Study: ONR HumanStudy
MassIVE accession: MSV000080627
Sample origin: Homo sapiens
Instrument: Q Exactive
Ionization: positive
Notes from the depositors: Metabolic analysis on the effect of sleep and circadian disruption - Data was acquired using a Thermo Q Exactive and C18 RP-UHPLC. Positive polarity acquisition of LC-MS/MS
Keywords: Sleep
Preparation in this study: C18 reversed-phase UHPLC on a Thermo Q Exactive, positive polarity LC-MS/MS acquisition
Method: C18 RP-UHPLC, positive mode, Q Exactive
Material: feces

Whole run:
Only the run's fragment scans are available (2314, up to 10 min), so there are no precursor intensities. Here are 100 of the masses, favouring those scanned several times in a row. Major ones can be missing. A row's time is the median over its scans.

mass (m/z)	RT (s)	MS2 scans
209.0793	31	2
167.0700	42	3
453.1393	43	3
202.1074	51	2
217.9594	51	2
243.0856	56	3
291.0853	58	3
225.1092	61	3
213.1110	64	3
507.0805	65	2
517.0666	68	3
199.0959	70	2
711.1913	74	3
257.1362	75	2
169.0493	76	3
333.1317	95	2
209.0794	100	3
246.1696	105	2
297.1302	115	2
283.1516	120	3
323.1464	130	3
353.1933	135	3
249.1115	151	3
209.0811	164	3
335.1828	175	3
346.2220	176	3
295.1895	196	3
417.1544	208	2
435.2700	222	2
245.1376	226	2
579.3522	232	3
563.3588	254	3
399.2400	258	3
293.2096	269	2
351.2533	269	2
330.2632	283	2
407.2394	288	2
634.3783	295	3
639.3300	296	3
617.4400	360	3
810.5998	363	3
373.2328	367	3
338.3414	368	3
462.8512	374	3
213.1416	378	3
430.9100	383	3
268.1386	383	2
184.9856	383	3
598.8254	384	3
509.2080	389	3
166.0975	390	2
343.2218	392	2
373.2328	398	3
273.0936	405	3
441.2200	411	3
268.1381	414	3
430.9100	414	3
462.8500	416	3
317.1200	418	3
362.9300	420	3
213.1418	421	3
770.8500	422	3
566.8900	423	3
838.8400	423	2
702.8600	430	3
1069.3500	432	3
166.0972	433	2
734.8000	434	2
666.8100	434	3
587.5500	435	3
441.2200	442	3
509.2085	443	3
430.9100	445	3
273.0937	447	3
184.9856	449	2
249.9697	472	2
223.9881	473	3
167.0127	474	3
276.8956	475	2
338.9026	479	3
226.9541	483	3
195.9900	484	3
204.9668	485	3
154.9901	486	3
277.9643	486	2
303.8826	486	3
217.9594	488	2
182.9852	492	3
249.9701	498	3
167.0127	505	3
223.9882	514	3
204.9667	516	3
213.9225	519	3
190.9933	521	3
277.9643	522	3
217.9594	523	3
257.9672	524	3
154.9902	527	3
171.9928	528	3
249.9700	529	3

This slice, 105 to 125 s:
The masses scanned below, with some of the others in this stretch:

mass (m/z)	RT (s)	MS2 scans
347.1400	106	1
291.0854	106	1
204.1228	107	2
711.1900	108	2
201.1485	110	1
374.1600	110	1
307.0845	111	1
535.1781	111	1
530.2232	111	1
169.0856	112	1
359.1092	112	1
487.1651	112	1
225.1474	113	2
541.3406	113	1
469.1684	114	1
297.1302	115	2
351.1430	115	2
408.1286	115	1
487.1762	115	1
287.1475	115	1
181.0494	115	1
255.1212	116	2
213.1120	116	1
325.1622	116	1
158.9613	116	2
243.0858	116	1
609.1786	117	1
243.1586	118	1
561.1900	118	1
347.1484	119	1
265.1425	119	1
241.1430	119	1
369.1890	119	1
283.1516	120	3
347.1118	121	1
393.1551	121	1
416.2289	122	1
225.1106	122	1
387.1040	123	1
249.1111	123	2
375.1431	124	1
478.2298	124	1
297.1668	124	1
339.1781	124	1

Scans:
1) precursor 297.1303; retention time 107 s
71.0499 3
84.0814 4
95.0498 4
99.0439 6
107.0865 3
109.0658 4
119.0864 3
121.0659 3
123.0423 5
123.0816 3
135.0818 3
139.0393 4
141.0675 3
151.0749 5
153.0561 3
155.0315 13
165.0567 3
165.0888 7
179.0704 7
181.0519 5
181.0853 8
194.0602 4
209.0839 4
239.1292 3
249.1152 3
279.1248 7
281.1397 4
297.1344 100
Losses from the precursor: C5H8O4 to 165.0888. Fragments with one fitting formula: 121.0659 C8H9O+, 119.0864 C9H11+, 109.0658 C7H9O+, 107.0865 C8H11+, 95.0498 C6H7O+, 84.0814 C5H10N+, 71.0499 C4H7O+. Commonly read as 84.0814 (lysine or pipecolate immonium), though other structures fit.

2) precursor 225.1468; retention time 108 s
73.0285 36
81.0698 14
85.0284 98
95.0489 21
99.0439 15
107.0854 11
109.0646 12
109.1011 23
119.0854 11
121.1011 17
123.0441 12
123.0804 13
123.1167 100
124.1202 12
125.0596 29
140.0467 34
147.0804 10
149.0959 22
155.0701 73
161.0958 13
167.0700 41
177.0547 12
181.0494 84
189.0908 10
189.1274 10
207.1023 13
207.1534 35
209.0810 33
Ion C13H21O3+, likely [M+H]+ of C13H20O3; structure open. A better scan would help confirm this. Estimated probability 0.80.
Peak assignments: m/z 73.0285 C3H5O2+; m/z 81.0698 C6H9+; m/z 85.0284 C4H5O2+; m/z 95.0489 C6H7O+; m/z 99.0439 C5H7O2+; m/z 107.0854 C8H11+; m/z 109.0646 C7H9O+; m/z 109.1011 C8H13+; m/z 119.0854 C9H11+; m/z 121.1011 C9H13+; m/z 123.0441 C7H7O2+; m/z 123.1167 C9H15+; m/z 125.0596 C7H9O2+; m/z 140.0467 C7H8O3+•; m/z 147.0804 C10H11O+; m/z 149.0959 C10H13O+ (C3H8O2 lost); m/z 155.0701 C8H11O3+ (C5H10 lost); m/z 161.0958 C11H13O+; m/z 167.0700 C9H11O3+ (C4H10 lost); m/z 189.1274 C13H17O+ (2 H2O lost)

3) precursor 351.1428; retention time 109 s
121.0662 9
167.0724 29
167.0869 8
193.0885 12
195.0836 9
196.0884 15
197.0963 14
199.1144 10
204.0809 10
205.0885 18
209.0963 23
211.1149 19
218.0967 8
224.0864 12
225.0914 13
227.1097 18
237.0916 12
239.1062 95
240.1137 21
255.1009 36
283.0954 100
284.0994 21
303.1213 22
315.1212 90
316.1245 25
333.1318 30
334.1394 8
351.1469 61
Losses from the precursor: H2O to 333.1318, 2 H2O to 315.1212.

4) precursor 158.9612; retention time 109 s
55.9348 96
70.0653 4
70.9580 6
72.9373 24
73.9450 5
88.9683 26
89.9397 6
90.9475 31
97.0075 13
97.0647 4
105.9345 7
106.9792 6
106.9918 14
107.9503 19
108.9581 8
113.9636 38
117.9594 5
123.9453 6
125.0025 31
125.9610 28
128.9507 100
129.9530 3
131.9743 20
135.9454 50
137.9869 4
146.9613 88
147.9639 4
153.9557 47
Likely inorganic or metal-containing ion. Estimated probability 0.80.

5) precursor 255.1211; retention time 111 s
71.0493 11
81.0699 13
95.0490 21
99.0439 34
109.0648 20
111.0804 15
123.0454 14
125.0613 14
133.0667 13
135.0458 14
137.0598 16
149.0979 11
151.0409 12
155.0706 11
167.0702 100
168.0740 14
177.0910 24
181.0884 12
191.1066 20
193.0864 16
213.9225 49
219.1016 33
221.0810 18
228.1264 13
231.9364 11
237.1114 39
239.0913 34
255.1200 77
Losses from the precursor: H2O to 237.1114, CH2O2 + H2O to 191.1066. Fragments with one fitting formula: 81.0699 C6H9+.

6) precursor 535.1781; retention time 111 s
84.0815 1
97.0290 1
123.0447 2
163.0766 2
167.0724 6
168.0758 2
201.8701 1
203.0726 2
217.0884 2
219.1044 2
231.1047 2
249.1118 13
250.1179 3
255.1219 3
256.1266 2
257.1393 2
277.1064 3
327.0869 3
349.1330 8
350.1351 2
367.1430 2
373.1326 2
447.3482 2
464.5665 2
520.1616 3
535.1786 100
Fragments with one fitting formula: 123.0447 C7H7O2+, 97.0290 C5H5O2+, 84.0815 C5H10N+.

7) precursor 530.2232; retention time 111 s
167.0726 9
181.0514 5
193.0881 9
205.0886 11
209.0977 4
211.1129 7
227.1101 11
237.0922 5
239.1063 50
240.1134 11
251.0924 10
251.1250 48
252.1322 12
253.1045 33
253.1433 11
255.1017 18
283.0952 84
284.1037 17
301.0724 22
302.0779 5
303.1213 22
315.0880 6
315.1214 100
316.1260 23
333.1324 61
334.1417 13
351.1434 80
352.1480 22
Best ion formula, uncertain: C24H36NO12+. Estimated probability 0.59.
Peak assignments: m/z 205.0886 C15H11N+•; m/z 211.1129 C15H15O+; m/z 237.0922 C16H13O2+; m/z 239.1063 C16H15O2+; m/z 240.1134 C16H16O2+•; m/z 251.0924 C13H15O5+; m/z 253.1433 C14H21O4+; m/z 255.1017 C16H15O3+; m/z 283.0952 C17H15O4+; m/z 284.1037 C17H16O4+•; m/z 303.1213 C17H19O5+; m/z 333.1324 C18H21O6+; m/z 334.1417 C21H20NO3+; m/z 351.1434 C18H23O7+

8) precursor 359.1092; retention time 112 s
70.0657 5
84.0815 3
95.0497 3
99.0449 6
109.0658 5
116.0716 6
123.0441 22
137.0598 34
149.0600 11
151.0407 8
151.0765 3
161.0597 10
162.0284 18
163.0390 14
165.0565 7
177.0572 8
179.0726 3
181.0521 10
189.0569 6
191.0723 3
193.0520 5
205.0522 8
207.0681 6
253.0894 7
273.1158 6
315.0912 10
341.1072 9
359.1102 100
Ranked ion formulas (unconfirmed): C15H23N2O4S2+, score 0.17. Fragments with one fitting formula: 116.0716 C5H10NO2+, 109.0658 C7H9O+, 99.0449 C5H7O2+, 95.0497 C6H7O+, 84.0815 C5H10N+, 70.0657 C4H8N+.

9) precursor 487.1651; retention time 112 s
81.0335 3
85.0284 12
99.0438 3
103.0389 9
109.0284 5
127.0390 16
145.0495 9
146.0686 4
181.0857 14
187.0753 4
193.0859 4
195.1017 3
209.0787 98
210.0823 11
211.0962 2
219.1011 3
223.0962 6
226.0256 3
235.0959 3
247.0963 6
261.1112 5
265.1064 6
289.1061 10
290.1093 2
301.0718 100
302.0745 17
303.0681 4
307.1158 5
Fragments with one fitting formula: 103.0389 C4H7O3+, 85.0284 C4H5O2+.

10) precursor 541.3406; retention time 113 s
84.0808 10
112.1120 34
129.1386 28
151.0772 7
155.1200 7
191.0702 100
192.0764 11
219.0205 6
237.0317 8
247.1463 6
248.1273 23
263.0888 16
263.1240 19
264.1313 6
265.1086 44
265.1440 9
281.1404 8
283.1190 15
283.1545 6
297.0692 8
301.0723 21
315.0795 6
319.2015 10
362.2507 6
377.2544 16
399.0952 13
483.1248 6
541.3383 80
Ion C30H45N4O5+, likely [M+H]+ of C30H44N4O5; structure open. A better scan would help confirm this. Estimated probability 0.83.
Peak assignments: m/z 84.0808 C5H10N+; m/z 112.1120 C7H14N+; m/z 129.1386 C7H17N2+; m/z 191.0702 C11H11O3+; m/z 247.1463 C19H19+; m/z 248.1273 C14H18NO3+; m/z 263.0888 C12H13N3O4+•; m/z 281.1404 C16H17N4O+; m/z 283.1190 C15H15N4O2+; m/z 319.2015 C18H27N2O3+; m/z 377.2544 C20H33N4O3+; m/z 541.3383 C30H45N4O5+ precursor

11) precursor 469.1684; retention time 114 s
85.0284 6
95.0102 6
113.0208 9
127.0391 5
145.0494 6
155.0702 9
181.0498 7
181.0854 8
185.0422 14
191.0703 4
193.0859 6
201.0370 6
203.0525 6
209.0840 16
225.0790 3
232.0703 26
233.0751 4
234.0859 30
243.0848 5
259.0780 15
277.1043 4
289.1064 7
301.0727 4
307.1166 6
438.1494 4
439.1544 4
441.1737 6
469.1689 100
[M+Na]+ of C20H30O11; a weak lead is COc1cc(C=CCO)cc(OC)c1OC(CO)COC1OC(CO)C(O)C(O)C1O or something close to it. Estimated probability 0.51.
Candidates for C20H30O11 [M+Na]+, with the chance of each: COc1cc(C=CCO)cc(OC)c1OC(CO)COC1OC(CO)C(O)C(O)C1O: 0.39; not listed: 0.61
Peak assignments: m/z 85.0284 C4H5O2+; m/z 95.0102 C3H4NaO2+; m/z 113.0208 C3H6NaO3+; m/z 127.0391 C6H7O3+; m/z 145.0494 C6H9O4+; m/z 155.0702 C8H11O3+; m/z 181.0498 C9H9O4+; m/z 181.0854 C10H13O3+; m/z 185.0422 C6H10NaO5+; m/z 191.0703 C11H11O3+; m/z 193.0859 C11H13O3+; m/z 201.0370 C6H10NaO6+; m/z 203.0525 C6H12NaO6+; m/z 232.0703 C11H13NaO4+•; m/z 234.0859 C11H15NaO4+•; m/z 259.0780 C9H16NaO7+; m/z 277.1043 C13H18NaO5+; m/z 289.1064 C14H18NaO5+; m/z 438.1494 C19H27NaO10+•; m/z 439.1544 C19H28NaO10+ (CH2O lost); m/z 441.1737 C19H30NaO10+ (CO lost); m/z 469.1689 C20H30NaO11+ precursor

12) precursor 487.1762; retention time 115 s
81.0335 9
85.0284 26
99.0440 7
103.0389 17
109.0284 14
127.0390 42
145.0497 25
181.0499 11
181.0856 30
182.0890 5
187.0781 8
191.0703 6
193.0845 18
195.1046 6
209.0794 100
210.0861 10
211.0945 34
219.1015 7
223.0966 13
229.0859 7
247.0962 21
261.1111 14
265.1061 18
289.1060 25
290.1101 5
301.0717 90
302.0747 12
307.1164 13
Best ion formula, uncertain: C20H32NaO12+. Another ion of the same compound would help confirm this. Estimated probability 0.68.
Peak assignments: m/z 81.0335 C5H5O+; m/z 85.0284 C4H5O2+; m/z 99.0440 C5H7O2+; m/z 103.0389 C4H7O3+; m/z 109.0284 C6H5O2+; m/z 127.0390 C6H7O3+; m/z 145.0497 C6H9O4+; m/z 181.0499 C9H9O4+; m/z 181.0856 C10H13O3+; m/z 191.0703 C11H11O3+; m/z 211.0945 C9H16NaO4+; m/z 219.1015 C13H15O3+; m/z 223.0966 C12H15O4+; m/z 229.0859 C14H13O3+; m/z 247.0962 C14H15O4+; m/z 289.1060 C14H18NaO5+; m/z 307.1164 C14H20NaO6+

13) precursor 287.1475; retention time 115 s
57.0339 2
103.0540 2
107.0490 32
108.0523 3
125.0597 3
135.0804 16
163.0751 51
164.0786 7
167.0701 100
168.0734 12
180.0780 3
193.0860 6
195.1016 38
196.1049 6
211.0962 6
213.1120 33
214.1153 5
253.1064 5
Ion C14H23O6+, likely [M+H]+ of C14H22O6; structure open. Estimated probability 0.86.
Candidates for C14H22O6 [M+H]+, with the chance of each: COc1cc(CCCO)cc(OC)c1OC(CO)CO: 0.14; not listed: 0.86
Peak assignments: m/z 107.0490 C7H7O+; m/z 167.0701 C9H11O3+; m/z 193.0860 C11H13O3+; m/z 195.1016 C11H15O3+ (C3H8O3 lost); m/z 211.0962 C11H15O4+ (C3H8O2 lost); m/z 213.1120 C11H17O4+ (C3H6O2 lost); m/z 253.1064 C13H17O5+

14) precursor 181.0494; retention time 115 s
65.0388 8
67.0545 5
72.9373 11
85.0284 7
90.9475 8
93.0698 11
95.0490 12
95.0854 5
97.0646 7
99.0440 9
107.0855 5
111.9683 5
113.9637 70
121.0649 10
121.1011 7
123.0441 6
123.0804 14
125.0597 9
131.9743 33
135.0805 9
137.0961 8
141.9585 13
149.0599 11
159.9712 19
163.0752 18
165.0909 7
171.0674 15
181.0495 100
Ion formula C9H9O4+; adduct and structure open. Some main peaks are unassigned, so the spectrum may be mixed.

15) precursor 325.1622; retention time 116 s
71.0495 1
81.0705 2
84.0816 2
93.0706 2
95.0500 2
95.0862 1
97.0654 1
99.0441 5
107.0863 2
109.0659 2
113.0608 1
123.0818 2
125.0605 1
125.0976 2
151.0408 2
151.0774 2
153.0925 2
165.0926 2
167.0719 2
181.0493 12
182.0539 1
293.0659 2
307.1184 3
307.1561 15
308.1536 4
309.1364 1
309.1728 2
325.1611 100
Fragments with one fitting formula: 125.0605 C7H9O2+, 113.0608 C6H9O2+, 109.0659 C7H9O+, 107.0863 C8H11+, 97.0654 C6H9O+, 95.0862 C7H11+, 95.0500 C6H7O+, 93.0706 C7H9+, 84.0816 C5H10N+, 81.0705 C6H9+.

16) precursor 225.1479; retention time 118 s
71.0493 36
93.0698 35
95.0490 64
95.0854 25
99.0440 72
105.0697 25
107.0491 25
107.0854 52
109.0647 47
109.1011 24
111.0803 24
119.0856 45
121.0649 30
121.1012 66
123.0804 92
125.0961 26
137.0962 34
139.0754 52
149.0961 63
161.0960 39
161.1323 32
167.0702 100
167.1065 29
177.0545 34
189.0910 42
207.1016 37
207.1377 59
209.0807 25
Ion C13H21O3+, likely [M+H]+ of C13H20O3; structure open. Estimated probability 0.72.
Peak assignments: m/z 71.0493 C4H7O+; m/z 93.0698 C7H9+; m/z 95.0490 C6H7O+; m/z 95.0854 C7H11+; m/z 99.0440 C5H7O2+; m/z 105.0697 C8H9+; m/z 107.0491 C7H7O+; m/z 107.0854 C8H11+; m/z 109.0647 C7H9O+; m/z 109.1011 C8H13+; m/z 111.0803 C7H11O+; m/z 119.0856 C9H11+; m/z 121.0649 C8H9O+; m/z 121.1012 C9H13+; m/z 137.0962 C9H13O+ (C4H8O2 lost); m/z 139.0754 C8H11O2+ (C5H10O lost); m/z 149.0961 C10H13O+ (C3H8O2 lost); m/z 161.0960 C11H13O+; m/z 161.1323 C12H17+ (CH2O2 + H2O lost); m/z 167.0702 C9H11O3+ (C4H10 lost); m/z 167.1065 C10H15O2+ (C3H6O lost); m/z 207.1377 C13H19O2+ (H2O lost)

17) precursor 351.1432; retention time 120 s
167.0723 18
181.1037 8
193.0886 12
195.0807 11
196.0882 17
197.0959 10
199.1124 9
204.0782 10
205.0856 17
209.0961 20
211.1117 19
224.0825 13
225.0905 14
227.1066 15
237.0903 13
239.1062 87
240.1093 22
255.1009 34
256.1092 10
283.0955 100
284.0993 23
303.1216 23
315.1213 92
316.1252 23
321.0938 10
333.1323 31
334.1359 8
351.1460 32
Losses from the precursor: H2O to 333.1323, 2 H2O to 315.1213, C6H10O4 to 205.0856.

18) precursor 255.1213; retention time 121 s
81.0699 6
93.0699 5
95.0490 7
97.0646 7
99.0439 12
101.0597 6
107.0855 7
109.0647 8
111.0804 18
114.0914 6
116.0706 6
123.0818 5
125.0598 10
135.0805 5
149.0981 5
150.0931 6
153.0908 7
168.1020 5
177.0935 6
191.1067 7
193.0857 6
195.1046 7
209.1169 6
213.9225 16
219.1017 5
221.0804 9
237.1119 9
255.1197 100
Losses from the precursor: H2O to 237.1119, CH2O2 to 209.1169, CH2O2 + H2O to 191.1067, C6H10O4 to 109.0647. Fragments with one fitting formula: 116.0706 C5H10NO2+, 107.0855 C8H11+, 93.0699 C7H9+, 81.0699 C6H9+.

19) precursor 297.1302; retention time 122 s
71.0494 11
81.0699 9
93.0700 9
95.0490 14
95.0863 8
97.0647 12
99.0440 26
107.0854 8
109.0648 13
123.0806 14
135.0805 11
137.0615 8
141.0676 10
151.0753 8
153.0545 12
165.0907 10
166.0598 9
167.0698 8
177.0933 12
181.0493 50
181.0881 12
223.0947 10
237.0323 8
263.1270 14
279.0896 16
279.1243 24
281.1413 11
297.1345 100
Best ion formula, uncertain: C13H22NaO6+. Another ion of the same compound would help confirm this.

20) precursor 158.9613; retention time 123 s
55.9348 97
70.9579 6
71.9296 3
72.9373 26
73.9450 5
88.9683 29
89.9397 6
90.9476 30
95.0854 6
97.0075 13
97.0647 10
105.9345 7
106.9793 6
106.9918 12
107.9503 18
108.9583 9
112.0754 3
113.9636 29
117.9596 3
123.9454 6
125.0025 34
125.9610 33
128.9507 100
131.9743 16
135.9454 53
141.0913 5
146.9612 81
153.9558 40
Likely salt cluster ion. Estimated probability 0.80.

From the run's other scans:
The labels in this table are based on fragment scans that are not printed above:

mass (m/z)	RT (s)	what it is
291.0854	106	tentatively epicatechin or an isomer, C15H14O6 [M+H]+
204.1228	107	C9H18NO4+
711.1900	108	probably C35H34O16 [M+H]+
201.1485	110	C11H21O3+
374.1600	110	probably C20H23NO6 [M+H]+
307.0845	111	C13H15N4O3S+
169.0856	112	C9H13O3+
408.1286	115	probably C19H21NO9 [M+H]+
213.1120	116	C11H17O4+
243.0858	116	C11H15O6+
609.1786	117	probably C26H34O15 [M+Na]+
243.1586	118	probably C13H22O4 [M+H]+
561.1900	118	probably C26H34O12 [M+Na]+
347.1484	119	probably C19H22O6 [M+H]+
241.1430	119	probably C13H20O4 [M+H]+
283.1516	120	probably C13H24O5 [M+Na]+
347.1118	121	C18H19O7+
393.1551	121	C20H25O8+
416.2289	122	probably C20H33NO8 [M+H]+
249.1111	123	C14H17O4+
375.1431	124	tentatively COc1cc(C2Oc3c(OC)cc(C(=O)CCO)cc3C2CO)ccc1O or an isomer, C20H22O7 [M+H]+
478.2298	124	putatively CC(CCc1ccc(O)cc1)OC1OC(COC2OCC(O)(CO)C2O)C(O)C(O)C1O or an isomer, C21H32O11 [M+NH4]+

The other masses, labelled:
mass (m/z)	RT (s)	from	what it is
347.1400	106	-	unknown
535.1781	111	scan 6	unknown
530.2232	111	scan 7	tentatively C24H36NO12+
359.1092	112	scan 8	unknown
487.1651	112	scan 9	unknown
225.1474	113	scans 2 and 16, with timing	probably [M+H-H2O]+ of the molecule that gives 243.1586 (C13H22O4)
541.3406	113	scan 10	probably C30H44N4O5 [M+H]+
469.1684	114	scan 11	tentatively COc1cc(C=CCO)cc(OC)c1OC(CO)COC1OC(CO)C(O)C(O)C1O or an isomer, C20H30O11 [M+Na]+
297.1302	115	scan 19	tentatively C13H22NaO6+
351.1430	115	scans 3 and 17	unknown
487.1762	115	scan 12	tentatively C20H32NaO12+
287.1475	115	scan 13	probably C14H22O6 [M+H]+
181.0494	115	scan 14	probably C9H9O4+ (the spectrum may be mixed)
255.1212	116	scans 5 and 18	unknown
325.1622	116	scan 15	unknown
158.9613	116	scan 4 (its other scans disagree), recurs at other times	probably an inorganic or metal-containing ion (perhaps background, or a peak's tail)
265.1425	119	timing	probably [M+Na]+ of the molecule that gives 243.1586 (C13H22O4)
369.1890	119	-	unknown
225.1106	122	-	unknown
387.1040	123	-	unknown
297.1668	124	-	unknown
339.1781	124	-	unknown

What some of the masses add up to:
- At 118 s, 3 masses probably come from one molecule, C13H22O4: 243.1586 [M+H]+, 265.1425 [M+Na]+ and 225.1474 [M+H-H2O]+.